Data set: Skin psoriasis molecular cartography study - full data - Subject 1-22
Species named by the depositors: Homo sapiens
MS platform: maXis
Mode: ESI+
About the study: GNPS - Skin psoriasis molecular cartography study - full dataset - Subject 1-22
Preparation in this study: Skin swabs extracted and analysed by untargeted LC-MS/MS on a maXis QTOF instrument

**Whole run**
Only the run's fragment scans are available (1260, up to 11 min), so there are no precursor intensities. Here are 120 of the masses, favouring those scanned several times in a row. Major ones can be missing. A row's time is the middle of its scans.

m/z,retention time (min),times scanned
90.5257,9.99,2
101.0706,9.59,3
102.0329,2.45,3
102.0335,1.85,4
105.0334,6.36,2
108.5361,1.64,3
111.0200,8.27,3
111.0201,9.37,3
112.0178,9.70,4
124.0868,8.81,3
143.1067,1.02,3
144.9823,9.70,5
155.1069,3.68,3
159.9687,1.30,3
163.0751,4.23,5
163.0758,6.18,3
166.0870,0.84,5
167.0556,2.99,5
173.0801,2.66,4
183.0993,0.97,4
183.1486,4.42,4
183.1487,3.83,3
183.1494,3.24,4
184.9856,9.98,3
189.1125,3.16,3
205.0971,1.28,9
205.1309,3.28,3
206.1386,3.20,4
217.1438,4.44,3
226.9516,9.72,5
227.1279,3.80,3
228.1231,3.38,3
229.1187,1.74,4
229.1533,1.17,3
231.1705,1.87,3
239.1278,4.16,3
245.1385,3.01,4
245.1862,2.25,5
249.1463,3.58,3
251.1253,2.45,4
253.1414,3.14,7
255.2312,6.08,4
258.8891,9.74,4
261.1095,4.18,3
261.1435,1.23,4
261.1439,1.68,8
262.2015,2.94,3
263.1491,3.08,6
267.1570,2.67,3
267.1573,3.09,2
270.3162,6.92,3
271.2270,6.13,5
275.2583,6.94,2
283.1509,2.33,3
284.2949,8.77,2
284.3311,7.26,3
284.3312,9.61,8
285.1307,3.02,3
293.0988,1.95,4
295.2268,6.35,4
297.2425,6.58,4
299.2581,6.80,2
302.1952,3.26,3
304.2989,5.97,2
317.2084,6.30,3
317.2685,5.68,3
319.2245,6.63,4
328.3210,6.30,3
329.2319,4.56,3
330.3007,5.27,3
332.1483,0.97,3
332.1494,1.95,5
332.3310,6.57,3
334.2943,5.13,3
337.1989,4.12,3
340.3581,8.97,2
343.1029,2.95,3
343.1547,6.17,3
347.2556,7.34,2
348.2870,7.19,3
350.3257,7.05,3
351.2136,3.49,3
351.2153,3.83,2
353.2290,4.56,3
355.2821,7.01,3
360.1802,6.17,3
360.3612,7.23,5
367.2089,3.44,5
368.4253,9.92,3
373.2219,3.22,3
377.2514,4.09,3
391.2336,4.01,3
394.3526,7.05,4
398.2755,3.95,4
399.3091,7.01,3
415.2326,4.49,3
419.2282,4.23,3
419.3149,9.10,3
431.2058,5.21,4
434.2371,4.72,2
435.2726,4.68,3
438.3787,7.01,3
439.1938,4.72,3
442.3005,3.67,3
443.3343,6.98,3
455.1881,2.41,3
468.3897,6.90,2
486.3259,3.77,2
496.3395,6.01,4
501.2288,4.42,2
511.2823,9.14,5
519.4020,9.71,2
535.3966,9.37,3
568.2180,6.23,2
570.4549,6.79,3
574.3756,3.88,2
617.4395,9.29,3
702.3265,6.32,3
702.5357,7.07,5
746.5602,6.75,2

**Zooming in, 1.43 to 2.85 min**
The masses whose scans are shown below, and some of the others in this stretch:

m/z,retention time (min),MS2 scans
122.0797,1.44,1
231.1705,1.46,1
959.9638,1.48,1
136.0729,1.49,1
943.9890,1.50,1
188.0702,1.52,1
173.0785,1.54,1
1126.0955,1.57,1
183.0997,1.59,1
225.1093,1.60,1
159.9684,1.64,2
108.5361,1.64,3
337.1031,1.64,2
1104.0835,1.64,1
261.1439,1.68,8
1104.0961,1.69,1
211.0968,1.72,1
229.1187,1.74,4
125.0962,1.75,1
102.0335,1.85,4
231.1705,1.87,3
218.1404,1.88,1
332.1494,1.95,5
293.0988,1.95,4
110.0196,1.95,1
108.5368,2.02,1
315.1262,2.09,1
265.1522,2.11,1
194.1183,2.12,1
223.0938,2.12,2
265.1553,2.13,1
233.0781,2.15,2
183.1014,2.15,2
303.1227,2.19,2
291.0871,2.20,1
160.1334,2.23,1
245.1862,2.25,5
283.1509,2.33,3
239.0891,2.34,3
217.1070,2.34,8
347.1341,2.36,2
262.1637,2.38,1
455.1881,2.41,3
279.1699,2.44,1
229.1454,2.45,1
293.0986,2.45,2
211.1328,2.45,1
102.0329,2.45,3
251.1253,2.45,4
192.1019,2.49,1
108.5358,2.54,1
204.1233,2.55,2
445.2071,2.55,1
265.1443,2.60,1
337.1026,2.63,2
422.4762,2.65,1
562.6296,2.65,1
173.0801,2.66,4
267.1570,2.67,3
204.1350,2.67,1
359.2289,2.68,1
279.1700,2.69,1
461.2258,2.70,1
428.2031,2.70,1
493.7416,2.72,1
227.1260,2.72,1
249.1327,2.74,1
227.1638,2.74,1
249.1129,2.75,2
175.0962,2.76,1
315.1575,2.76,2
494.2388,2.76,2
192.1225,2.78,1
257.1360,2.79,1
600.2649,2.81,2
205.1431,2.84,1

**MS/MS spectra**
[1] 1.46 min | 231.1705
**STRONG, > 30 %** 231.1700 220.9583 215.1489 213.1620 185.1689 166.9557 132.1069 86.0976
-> Best ion formula, uncertain: C11H23N2O3+. This spectrum alone may not be enough to confirm it.

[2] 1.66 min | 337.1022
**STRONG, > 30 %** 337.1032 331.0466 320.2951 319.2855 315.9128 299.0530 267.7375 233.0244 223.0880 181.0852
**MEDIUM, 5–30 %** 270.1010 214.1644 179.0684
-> Best ion formula, uncertain: C18H18NaO5+. Another ion of the same compound would help confirm this. Much of the strong signal is not assigned to this ion.

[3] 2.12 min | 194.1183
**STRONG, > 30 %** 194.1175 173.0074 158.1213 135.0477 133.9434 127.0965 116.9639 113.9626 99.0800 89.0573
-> Best ion formula, uncertain: C11H16NO2+. This scan alone may not settle the call. Much of the strong signal is not assigned to this ion.

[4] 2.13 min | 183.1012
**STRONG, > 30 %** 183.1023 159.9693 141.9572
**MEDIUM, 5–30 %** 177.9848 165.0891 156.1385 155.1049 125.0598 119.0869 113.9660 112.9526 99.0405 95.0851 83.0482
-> Ion C10H15O3+, likely [M+H]+ of C10H14O3; structure open.

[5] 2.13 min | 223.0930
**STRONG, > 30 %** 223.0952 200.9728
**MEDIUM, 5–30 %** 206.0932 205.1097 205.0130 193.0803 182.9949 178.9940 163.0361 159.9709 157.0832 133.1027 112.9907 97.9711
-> Best ion formula, uncertain: C10H16NaO4+. This scan alone may not settle the call. Much of the strong signal is not assigned to this ion.

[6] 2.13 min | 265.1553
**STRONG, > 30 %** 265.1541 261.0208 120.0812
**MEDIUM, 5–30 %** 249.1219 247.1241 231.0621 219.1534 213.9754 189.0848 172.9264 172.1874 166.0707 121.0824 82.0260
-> Best ion formula, uncertain: C14H21N2O3+. This scan alone may not settle the call. Much of the strong signal is not assigned to this ion.

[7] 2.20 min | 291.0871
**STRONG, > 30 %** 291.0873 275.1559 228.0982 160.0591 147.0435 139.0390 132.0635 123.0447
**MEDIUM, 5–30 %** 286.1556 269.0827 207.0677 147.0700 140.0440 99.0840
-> [M+H]+ of C15H14O6; a weak lead is epicatechin, Oc1cc(O)c2c(c1)OC(c1ccc(O)c(O)c1)C(O)C2 or something close to it. Much of the strong signal is not assigned to this ion.

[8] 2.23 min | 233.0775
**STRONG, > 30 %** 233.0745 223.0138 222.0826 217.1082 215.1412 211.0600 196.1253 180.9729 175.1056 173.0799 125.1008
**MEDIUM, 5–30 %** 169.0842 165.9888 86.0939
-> Best ion formula, uncertain: C11H14NaO4+. Another ion of the same compound would help confirm this. Much of the strong signal is not assigned to this ion.

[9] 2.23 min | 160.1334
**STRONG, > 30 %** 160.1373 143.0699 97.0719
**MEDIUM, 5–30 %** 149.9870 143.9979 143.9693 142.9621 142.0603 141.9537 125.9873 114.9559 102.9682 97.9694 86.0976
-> Low-mass fragments fit 86.0976 C5H12N+. Often a marker: 86.0976 (leucine or isoleucine immonium); isomers are possible. No formula scored well. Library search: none.

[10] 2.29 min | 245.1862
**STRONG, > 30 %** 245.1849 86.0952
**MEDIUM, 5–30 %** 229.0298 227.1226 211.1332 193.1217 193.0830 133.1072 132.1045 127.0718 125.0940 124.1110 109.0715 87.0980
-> Ion C12H25N2O3+, likely [M+H]+ of C12H24N2O3; structure open. Much of the strong signal is not assigned to this ion.

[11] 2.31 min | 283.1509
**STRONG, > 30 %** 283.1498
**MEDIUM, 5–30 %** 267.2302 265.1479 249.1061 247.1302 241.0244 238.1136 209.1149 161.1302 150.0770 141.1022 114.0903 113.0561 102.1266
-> Mass differences fit 2 H2O to 247.1302. Low-mass fragments fit 102.1266 C6H16N+. No formula scored well. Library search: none.

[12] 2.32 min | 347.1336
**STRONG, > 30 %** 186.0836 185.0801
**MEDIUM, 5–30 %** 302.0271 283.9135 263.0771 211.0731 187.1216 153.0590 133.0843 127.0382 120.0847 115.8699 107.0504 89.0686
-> Ion C15H23O9+, likely [M+H]+ of C15H22O9; structure open. Much of the strong signal is not assigned to this ion.

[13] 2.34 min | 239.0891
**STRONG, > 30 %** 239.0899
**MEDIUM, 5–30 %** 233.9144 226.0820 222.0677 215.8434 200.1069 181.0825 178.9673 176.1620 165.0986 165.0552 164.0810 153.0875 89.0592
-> Ion formula C10H16NaO5+; adduct and structure open. Another ion of the same compound would help confirm this.

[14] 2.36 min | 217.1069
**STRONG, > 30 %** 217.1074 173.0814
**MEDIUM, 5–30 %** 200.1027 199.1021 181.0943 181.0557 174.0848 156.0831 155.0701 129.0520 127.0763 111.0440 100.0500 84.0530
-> Ion formula C10H17O5+; adduct and structure open. Another ion of the same compound would help confirm this.

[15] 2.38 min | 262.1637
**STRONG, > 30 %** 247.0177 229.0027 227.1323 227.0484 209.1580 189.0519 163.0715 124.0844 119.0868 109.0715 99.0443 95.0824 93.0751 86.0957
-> Low-mass fragments fit 86.0957 C5H12N+. Often a marker: 86.0957 (leucine or isoleucine immonium); isomers are possible. No formula scored well. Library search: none.

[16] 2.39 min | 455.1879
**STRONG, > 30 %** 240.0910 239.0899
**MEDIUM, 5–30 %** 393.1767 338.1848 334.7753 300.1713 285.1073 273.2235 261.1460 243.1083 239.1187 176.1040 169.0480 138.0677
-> [2M+Na]+ of C10H16O5; best candidate, uncertain: Lactone G (AA-DEG), O=C1CCCCC(=O)OCCOCCO1. Another ion of the same compound would help confirm this.
Peaks:
- 393.1767 C17H29O10+ (loss of C3H3Na)
- 261.1460 C14H22NaO3+
- 243.1083 C8H19O8+
- 169.0480 C6H10NaO4+
- 138.0677 C8H10O2+•

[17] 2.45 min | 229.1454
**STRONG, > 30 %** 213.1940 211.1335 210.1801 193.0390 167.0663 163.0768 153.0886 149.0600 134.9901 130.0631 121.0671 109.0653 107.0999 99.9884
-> Low-mass fragments fit 109.0653 C7H9O+. No formula scored well. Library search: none.

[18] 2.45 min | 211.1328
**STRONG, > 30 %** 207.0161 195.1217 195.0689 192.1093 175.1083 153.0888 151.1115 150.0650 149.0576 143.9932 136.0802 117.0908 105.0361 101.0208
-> Ion formula C12H19O3+; adduct and structure open. This scan alone may not settle the call. Much of the strong signal is not assigned to this ion.

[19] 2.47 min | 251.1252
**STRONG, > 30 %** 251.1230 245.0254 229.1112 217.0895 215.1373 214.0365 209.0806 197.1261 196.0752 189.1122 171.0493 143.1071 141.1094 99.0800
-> Best ion formula, uncertain: C12H20NaO4+. This scan alone may not settle the call. Much of the strong signal is not assigned to this ion.

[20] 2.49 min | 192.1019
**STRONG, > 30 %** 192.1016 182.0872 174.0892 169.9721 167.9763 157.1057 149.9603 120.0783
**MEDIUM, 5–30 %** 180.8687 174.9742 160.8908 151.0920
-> Best ion formula, uncertain: C11H14NO2+. Much of the strong signal is not assigned to this ion.

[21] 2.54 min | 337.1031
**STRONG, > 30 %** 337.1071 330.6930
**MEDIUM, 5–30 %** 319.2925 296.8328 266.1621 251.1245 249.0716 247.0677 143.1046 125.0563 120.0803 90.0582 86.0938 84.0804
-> Low-mass fragments fit 120.0803 C8H10N+, 84.0804 C5H10N+. Often a marker: 120.0803 (phenylalanine immonium), 84.0804 (lysine or pipecolate immonium); isomers are possible. No formula scored well. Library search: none.

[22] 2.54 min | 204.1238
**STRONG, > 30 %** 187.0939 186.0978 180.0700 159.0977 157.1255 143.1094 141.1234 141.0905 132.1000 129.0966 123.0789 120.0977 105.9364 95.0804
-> Ion formula C9H18NO4+; adduct and structure open. This scan alone may not settle the call. Much of the strong signal is not assigned to this ion.

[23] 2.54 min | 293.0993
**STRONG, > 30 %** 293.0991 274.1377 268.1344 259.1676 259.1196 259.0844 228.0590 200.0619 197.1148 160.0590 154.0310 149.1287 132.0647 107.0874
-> Best ion formula, uncertain: C10H17N2O8+. This scan alone may not settle the call. Much of the strong signal is not assigned to this ion.

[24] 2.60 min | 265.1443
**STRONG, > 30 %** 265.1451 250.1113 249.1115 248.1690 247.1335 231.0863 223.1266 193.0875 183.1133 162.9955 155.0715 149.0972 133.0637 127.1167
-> Best ion formula, uncertain: C15H21O4+. Much of the strong signal is not assigned to this ion.

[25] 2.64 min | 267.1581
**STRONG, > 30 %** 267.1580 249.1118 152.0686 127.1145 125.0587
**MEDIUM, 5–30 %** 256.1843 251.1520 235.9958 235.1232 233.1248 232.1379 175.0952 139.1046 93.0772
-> Best ion formula, uncertain: C15H23O4+. This scan alone may not settle the call. Much of the strong signal is not assigned to this ion.

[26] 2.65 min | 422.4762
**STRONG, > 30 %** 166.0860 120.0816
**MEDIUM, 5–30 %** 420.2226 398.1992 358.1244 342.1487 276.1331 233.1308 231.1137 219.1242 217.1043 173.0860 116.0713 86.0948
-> Low-mass fragments fit 120.0816 C8H10N+, 116.0713 C5H10NO2+. Often a marker: 120.0816 (phenylalanine immonium); isomers are possible. No formula scored well. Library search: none.

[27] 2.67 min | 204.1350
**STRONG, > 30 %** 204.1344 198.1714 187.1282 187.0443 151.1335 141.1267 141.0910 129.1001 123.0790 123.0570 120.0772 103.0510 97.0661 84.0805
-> Best ion formula, uncertain: C8H18N3O3+. This spectrum alone may not be enough to confirm it. Much of the strong signal is not assigned to this ion.

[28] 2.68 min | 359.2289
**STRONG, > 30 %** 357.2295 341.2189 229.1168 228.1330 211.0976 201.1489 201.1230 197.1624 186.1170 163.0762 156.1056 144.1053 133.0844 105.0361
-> Mass differences fit H2O to 341.2189. No formula scored well. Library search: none.

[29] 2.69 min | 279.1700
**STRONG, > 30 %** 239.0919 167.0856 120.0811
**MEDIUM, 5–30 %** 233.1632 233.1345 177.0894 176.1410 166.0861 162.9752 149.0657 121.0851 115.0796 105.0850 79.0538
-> Mass differences fit CH2O2 to 233.1632. Low-mass fragments fit 120.0811 C8H10N+, 79.0538 C6H7+. Often a marker: 120.0811 (phenylalanine immonium); isomers are possible. No formula scored well. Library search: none.

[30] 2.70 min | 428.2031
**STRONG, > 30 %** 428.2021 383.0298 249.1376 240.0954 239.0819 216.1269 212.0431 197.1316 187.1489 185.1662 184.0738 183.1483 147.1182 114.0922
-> Best ion formula, uncertain: C17H35NO9P+. This scan alone may not settle the call.

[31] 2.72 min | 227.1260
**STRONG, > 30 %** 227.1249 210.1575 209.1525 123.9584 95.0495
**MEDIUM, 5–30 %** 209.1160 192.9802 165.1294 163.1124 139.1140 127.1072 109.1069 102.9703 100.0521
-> Mass differences fit H2O to 209.1160. No formula scored well. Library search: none.

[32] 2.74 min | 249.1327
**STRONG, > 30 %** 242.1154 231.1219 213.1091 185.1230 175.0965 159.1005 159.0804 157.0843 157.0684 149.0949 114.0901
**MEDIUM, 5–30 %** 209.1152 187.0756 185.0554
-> Best ion formula, uncertain: C11H21O6+. Another ion of the same compound would help confirm this.

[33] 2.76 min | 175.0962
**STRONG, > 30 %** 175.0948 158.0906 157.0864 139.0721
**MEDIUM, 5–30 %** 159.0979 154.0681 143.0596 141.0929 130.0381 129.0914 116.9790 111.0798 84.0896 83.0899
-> Ion C8H15O4+, likely [M+H]+ of C8H14O4; structure open.

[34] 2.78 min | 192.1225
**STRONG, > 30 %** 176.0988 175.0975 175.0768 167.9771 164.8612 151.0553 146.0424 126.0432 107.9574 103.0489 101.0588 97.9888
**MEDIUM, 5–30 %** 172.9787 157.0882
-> Elutes with scan 33, and the two masses fit one molecule, C8H14O4, as [M+H]+ there and [M+NH4]+ here. That would make the ion C8H18NO4+.

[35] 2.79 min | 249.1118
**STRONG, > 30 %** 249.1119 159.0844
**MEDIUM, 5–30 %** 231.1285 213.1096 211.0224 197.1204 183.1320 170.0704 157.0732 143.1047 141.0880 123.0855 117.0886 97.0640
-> Ion formula C14H17O4+; adduct and structure open. This scan alone may not settle the call. Much of the strong signal is not assigned to this ion.

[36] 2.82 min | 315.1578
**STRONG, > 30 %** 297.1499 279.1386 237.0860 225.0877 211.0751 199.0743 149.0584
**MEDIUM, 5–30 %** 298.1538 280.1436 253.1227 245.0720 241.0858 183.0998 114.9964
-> Ion C19H23O4+, likely [M+H]+ of C19H22O4; structure open.

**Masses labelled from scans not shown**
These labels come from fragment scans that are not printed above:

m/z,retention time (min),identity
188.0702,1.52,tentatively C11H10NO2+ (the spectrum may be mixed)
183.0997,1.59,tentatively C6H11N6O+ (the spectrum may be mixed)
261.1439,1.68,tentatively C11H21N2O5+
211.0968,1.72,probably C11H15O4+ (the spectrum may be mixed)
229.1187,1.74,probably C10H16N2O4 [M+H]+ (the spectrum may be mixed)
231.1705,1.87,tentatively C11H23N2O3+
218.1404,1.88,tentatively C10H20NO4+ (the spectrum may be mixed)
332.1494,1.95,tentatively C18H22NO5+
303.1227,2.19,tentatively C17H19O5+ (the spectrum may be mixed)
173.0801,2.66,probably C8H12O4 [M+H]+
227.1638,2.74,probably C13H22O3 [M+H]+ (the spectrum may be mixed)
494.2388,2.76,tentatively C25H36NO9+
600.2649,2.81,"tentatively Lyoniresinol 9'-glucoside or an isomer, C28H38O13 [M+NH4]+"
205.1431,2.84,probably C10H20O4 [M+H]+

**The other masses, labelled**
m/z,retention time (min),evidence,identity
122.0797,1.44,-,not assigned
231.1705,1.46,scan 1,tentatively C11H23N2O3+
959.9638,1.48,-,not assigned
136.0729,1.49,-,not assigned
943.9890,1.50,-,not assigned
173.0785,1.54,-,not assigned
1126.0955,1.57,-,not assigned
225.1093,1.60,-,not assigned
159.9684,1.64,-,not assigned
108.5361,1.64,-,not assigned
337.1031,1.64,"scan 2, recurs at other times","tentatively C18H18NaO5+ (the spectrum may be mixed) (perhaps background, or a peak's tail)"
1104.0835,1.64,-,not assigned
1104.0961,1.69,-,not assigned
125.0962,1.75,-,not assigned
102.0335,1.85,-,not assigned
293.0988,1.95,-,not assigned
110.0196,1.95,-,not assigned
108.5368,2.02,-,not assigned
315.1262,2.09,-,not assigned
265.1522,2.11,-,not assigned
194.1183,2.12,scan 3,tentatively C11H16NO2+ (the spectrum may be mixed)
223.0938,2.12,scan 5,tentatively C10H16NaO4+ (the spectrum may be mixed)
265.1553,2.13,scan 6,tentatively C14H21N2O3+ (the spectrum may be mixed)
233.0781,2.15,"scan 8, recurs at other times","tentatively C11H14NaO4+ (the spectrum may be mixed) (perhaps background, or a peak's tail)"
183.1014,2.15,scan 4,probably C10H14O3 [M+H]+
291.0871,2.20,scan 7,"tentatively epicatechin or an isomer, C15H14O6 [M+H]+ (the spectrum may be mixed)"
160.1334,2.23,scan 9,not assigned
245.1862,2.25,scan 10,probably C12H24N2O3 [M+H]+ (the spectrum may be mixed)
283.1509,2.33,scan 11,not assigned
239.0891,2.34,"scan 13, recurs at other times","probably C10H16NaO5+ (perhaps background, or a peak's tail)"
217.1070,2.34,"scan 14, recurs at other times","probably C10H17O5+ (perhaps background, or a peak's tail)"
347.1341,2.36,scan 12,probably C15H22O9 [M+H]+ (the spectrum may be mixed)
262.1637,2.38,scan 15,not assigned
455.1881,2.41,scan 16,"tentatively Lactone G (AA-DEG), C10H16O5 [2M+Na]+, usually a lab contaminant"
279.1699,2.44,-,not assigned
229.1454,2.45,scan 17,not assigned
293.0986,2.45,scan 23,tentatively C10H17N2O8+ (the spectrum may be mixed)
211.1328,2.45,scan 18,probably C12H19O3+ (the spectrum may be mixed)
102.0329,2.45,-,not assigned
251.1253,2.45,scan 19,tentatively C12H20NaO4+ (the spectrum may be mixed)
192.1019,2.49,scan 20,tentatively C11H14NO2+ (the spectrum may be mixed)
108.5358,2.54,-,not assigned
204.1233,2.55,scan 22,probably C9H18NO4+ (the spectrum may be mixed)
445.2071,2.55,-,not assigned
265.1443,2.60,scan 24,tentatively C15H21O4+ (the spectrum may be mixed)
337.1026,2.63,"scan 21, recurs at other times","not assigned (perhaps background, or a peak's tail)"
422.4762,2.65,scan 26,not assigned
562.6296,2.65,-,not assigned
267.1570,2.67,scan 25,tentatively C15H23O4+ (the spectrum may be mixed)
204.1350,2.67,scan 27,tentatively C8H18N3O3+ (the spectrum may be mixed)
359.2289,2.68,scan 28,not assigned
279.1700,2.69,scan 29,not assigned
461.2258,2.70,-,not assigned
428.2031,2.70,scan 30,tentatively C17H35NO9P+
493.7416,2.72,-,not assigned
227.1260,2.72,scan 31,not assigned
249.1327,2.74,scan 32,tentatively C11H21O6+
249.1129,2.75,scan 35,probably C14H17O4+ (the spectrum may be mixed)
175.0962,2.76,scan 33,probably C8H14O4 [M+H]+
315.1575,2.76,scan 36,probably C19H22O4 [M+H]+
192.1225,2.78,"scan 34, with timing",probably [M+NH4]+ of the molecule that gives 175.0962 (C8H14O4)
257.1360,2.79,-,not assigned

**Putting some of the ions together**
- At 2.76 min, 2 masses probably come from one molecule, C8H14O4: 175.0962 [M+H]+ and 192.1225 [M+NH4]+.